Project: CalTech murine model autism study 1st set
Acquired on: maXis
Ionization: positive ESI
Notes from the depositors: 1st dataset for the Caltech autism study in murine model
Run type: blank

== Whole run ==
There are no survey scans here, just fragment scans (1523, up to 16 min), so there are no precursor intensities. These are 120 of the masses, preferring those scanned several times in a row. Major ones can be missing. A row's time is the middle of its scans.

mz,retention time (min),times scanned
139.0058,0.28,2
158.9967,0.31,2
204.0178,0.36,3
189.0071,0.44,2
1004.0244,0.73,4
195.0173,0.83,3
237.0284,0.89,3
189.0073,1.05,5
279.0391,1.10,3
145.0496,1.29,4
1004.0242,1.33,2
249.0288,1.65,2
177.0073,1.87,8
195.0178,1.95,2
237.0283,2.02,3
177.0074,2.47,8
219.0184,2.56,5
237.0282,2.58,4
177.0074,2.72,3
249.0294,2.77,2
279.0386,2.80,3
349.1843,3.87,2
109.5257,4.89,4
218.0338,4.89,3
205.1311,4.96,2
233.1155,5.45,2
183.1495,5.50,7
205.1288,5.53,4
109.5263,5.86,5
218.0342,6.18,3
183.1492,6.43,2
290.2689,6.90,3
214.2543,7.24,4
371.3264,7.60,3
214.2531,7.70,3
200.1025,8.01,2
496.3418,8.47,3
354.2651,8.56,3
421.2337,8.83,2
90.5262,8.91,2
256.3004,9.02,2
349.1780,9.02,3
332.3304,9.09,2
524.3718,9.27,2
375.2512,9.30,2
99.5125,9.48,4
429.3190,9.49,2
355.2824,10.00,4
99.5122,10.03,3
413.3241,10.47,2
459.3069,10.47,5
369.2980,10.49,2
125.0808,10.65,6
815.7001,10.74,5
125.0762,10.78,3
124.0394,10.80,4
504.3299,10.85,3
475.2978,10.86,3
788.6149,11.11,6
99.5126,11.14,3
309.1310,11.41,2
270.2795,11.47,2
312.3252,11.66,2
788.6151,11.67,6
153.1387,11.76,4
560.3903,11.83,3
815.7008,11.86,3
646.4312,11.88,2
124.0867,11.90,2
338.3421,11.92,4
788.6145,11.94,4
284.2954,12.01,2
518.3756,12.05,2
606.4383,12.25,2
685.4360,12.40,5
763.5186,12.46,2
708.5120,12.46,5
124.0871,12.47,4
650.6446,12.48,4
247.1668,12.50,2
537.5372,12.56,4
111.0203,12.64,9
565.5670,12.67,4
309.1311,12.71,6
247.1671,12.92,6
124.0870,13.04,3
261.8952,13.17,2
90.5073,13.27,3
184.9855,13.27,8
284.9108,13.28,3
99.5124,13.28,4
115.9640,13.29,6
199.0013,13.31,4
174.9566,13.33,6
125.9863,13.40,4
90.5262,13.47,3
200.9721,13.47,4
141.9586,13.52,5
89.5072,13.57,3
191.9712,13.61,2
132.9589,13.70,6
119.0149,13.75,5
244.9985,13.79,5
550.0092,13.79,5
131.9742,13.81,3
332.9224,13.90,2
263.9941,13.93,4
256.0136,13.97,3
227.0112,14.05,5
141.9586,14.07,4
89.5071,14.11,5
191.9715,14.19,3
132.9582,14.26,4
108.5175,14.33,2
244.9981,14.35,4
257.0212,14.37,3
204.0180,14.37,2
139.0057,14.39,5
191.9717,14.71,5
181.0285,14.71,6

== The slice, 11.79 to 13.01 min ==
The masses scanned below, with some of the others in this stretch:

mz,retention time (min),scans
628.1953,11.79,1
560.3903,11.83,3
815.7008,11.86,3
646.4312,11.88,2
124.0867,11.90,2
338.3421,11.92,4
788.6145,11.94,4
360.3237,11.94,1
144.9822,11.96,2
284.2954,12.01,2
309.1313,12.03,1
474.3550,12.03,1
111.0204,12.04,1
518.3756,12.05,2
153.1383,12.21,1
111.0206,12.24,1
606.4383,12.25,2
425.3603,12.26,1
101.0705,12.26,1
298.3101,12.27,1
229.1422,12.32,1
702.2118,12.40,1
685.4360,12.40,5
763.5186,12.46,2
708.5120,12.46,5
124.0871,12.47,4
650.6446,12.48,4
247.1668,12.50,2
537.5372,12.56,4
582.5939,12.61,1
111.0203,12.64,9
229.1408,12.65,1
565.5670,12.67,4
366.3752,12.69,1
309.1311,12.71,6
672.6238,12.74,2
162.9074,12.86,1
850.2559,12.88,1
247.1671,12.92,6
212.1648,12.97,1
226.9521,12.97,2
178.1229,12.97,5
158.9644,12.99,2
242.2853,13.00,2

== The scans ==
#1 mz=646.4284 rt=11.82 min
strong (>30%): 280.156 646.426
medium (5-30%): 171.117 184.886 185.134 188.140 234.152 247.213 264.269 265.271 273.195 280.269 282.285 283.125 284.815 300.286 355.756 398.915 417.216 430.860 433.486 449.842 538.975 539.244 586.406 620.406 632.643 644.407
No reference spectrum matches. No formula scored well. Precursor loses C2H4O2 to 586.406.

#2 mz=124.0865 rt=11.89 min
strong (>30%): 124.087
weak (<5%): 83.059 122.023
Ion formula probably C6H10N3+. This scan alone may not settle the call. (p = 0.89).
Assigned peaks: 124.087 C6H10N3+ (precursor) | 83.059 C4H7N2+ (loss of C2H3N)

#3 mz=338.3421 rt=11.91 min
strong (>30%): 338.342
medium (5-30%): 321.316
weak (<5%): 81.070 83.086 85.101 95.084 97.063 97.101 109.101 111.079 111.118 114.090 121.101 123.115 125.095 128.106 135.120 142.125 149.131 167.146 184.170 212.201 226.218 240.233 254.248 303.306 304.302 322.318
C22H44NO+; most likely C22H43NO as [M+H]+. No structure assigned. (p = 0.85). Class: Fatty Acyls.
Assigned peaks: 338.342 C22H44NO+ (precursor) | 321.316 C22H41O+ (loss of NH3) | 254.248 C16H32NO+ (loss of C6H12) | 240.233 C15H30NO+ (loss of C7H14) | 212.201 C13H26NO+ | 184.170 C11H22NO+ | 128.106 C7H14NO+ | 125.095 C8H13O+ | 123.115 C9H15+ | 121.101 C9H13+ | 114.090 C6H12NO+ | 111.118 C8H15+ | 111.079 C7H11O+ | 109.101 C8H13+ | 97.101 C7H13+ | 97.063 C6H9O+ | 95.084 C7H11+ | 85.101 C6H13+ | 83.086 C6H11+ | 81.070 C6H9+

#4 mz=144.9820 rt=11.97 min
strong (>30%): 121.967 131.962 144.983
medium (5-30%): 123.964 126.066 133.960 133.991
Likely inorganic or metal-containing ion. (p = 0.80)

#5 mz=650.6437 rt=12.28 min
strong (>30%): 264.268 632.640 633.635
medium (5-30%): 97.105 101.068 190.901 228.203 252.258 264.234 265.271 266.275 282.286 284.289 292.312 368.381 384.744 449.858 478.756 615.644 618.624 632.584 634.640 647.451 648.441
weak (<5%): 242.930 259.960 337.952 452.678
Likely the lipid Cer 42:1;O2 (C42H83NO3, [M+H]+).

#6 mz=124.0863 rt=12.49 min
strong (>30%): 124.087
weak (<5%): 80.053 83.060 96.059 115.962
Ion formula probably C6H10N3+.

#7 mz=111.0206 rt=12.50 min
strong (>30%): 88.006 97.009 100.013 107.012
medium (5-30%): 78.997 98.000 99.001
Ion formula C2H8O3P+; adduct and structure open. This scan alone may not settle the call. Much of the strong signal is not assigned to this ion.

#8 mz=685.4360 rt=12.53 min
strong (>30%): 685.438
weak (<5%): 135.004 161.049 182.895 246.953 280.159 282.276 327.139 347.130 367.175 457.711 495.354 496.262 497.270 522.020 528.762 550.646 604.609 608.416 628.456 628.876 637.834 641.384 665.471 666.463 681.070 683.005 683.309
Ion formula C42H63NaO4P+; adduct and structure open. Another ion of the same compound would help confirm this.

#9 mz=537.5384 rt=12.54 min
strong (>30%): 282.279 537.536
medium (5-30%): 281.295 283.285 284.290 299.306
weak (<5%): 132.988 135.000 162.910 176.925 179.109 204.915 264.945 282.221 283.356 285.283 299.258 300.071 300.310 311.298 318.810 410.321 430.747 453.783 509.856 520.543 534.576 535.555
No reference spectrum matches. Ranked ion formulas (unconfirmed): C34H69N2O2+, score 0.13.

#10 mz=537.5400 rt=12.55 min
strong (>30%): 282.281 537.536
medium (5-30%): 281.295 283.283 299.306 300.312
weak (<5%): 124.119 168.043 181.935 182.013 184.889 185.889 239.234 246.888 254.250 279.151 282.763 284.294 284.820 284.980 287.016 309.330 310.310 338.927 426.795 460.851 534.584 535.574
Ion formula probably C34H69N2O2+.

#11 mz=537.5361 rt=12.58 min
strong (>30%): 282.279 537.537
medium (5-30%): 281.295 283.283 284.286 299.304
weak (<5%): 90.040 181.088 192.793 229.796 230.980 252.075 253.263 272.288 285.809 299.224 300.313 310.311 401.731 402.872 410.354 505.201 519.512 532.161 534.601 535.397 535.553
[M+H]+ of C34H68N2O2; a weak lead is N-[2-(hexadecanoylamino)ethyl]hexadecanamide, CCCCCCCCCCCCCCCC(=O)NCCNC(=O)CCCCCCCCCCCCCCC or something close to it. (p = 0.67).
Assigned peaks: 537.537 C34H69N2O2+ (precursor) | 299.304 C18H39N2O+ | 282.279 C18H36NO+ | 281.295 C18H37N2+

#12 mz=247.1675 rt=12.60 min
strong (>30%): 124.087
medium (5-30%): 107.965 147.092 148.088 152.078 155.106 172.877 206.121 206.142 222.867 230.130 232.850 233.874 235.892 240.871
Ion formula probably C12H19N6+. This scan alone may not settle the call. (p = 0.88).
Assigned peaks: 124.087 C6H10N3+

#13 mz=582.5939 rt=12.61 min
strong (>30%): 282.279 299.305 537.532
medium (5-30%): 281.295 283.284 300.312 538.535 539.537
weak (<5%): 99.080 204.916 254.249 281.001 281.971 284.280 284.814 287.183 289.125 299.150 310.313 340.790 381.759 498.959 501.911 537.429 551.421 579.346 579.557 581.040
[M+NH4]+ of C36H72N2O2; probably N-[2-(hexadecanoylamino)ethyl]octadecanamide, CCCCCCCCCCCCCCCCCC(=O)NCCNC(=O)CCCCCCCCCCCCCCC or a near isomer. (p = 0.72).
Assigned peaks: 537.532 C34H69N2O2+ (loss of C2H7N) | 299.305 C18H39N2O+ | 282.279 C18H36NO+ | 281.295 C18H37N2+

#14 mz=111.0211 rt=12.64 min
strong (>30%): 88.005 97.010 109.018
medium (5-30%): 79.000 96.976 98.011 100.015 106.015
Ion formula probably C2H8O3P+. This scan alone may not settle the call. Much of the strong signal is not assigned to this ion.

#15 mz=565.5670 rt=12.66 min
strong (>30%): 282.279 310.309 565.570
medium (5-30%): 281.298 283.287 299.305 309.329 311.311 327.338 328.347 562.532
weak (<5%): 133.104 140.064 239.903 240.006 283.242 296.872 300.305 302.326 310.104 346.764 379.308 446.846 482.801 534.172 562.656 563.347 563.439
Comes out with scan 13, and the two masses fit one molecule, C36H72N2O2, as [M+NH4]+ there and [M+H]+ here. Without that clue: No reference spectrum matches. Ranked ion formulas (unconfirmed): C36H73N2O2+, score 0.36.

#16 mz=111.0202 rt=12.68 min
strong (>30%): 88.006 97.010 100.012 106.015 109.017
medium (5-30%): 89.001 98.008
Ion formula C2H8O3P+; adduct and structure open. This scan alone may not settle the call. Much of the strong signal is not assigned to this ion.

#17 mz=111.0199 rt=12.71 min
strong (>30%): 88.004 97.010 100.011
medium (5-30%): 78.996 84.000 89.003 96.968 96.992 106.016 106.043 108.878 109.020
Ion formula probably C2H8O3P+. This scan alone may not settle the call. Much of the strong signal is not assigned to this ion.

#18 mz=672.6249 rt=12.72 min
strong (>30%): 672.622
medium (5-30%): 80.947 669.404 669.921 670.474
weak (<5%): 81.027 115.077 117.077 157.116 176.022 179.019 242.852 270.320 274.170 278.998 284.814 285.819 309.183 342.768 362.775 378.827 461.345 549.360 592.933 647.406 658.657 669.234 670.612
Ion formula probably C42H83NNaO3+. Another ion of the same compound would help confirm this.

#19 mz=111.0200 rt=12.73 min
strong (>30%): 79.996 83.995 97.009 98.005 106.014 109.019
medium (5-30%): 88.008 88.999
Ion formula probably C2H8O3P+. This scan alone may not settle the call. Much of the strong signal is not assigned to this ion.

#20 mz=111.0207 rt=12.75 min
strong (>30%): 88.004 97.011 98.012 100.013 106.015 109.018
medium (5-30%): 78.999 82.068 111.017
Ion formula probably C2H8O3P+. This scan alone may not settle the call. Much of the strong signal is not assigned to this ion.

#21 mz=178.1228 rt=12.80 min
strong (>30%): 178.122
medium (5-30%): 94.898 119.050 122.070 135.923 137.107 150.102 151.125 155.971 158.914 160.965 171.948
Ion formula probably C11H16NO+.

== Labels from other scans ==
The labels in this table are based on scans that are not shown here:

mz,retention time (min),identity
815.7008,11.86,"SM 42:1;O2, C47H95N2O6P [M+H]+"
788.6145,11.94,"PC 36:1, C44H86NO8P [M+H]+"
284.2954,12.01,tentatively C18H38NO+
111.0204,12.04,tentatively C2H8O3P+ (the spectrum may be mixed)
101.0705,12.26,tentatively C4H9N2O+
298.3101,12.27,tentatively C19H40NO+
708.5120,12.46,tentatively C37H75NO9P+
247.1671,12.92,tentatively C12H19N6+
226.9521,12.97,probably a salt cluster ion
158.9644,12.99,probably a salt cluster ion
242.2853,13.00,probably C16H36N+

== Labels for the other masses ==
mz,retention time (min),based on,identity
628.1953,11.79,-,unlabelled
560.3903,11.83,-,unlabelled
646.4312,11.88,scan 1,unlabelled
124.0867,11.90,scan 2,tentatively C6H10N3+
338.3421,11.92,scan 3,probably C22H43NO [M+H]+
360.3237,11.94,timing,probably [M+Na]+ of the molecule that gives 338.3421 (C22H43NO)
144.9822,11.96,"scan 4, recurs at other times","probably an inorganic or metal-containing ion (perhaps background, or a peak's tail)"
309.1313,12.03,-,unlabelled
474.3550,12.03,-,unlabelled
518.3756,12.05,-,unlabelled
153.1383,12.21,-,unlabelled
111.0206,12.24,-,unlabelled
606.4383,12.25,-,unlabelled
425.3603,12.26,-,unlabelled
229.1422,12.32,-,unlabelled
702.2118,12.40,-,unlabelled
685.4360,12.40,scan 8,probably C42H63NaO4P+
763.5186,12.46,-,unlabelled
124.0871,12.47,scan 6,tentatively C6H10N3+
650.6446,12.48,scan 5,"likely Cer 42:1;O2, C42H83NO3 [M+H]+"
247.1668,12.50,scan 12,tentatively C12H19N6+
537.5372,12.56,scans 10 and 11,"tentatively N-[2-(hexadecanoylamino)ethyl]hexadecanamide or an isomer, C34H68N2O2 [M+H]+, usually a lab contaminant"
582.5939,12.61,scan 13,"likely N-[2-(hexadecanoylamino)ethyl]octadecanamide or an isomer, C36H72N2O2 [M+NH4]+, usually a lab contaminant"
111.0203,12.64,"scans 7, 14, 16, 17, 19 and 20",probably C2H8O3P+ (the spectrum may be mixed)
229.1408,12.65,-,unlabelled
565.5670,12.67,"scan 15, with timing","probably [M+H]+ of the molecule that gives 582.5939 (likely N-[2-(hexadecanoylamino)ethyl]octadecanamide or an isomer), usually a lab contaminant"
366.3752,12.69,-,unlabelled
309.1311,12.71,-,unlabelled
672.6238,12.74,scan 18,tentatively C42H83NNaO3+
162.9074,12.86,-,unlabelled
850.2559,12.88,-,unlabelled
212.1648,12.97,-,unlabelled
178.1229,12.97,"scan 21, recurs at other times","tentatively C11H16NO+ (perhaps background, or a peak's tail)"

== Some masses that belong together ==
- At 11.92 min, 2 masses probably come from one molecule, C22H43NO: 338.3421 [M+H]+ and 360.3237 [M+Na]+.
- At 12.61 min, 2 masses probably come from one molecule, likely N-[2-(hexadecanoylamino)ethyl]octadecanamide or an isomer (C36H72N2O2), usually a lab contaminant: 582.5939 [M+NH4]+ and 565.5670 [M+H]+.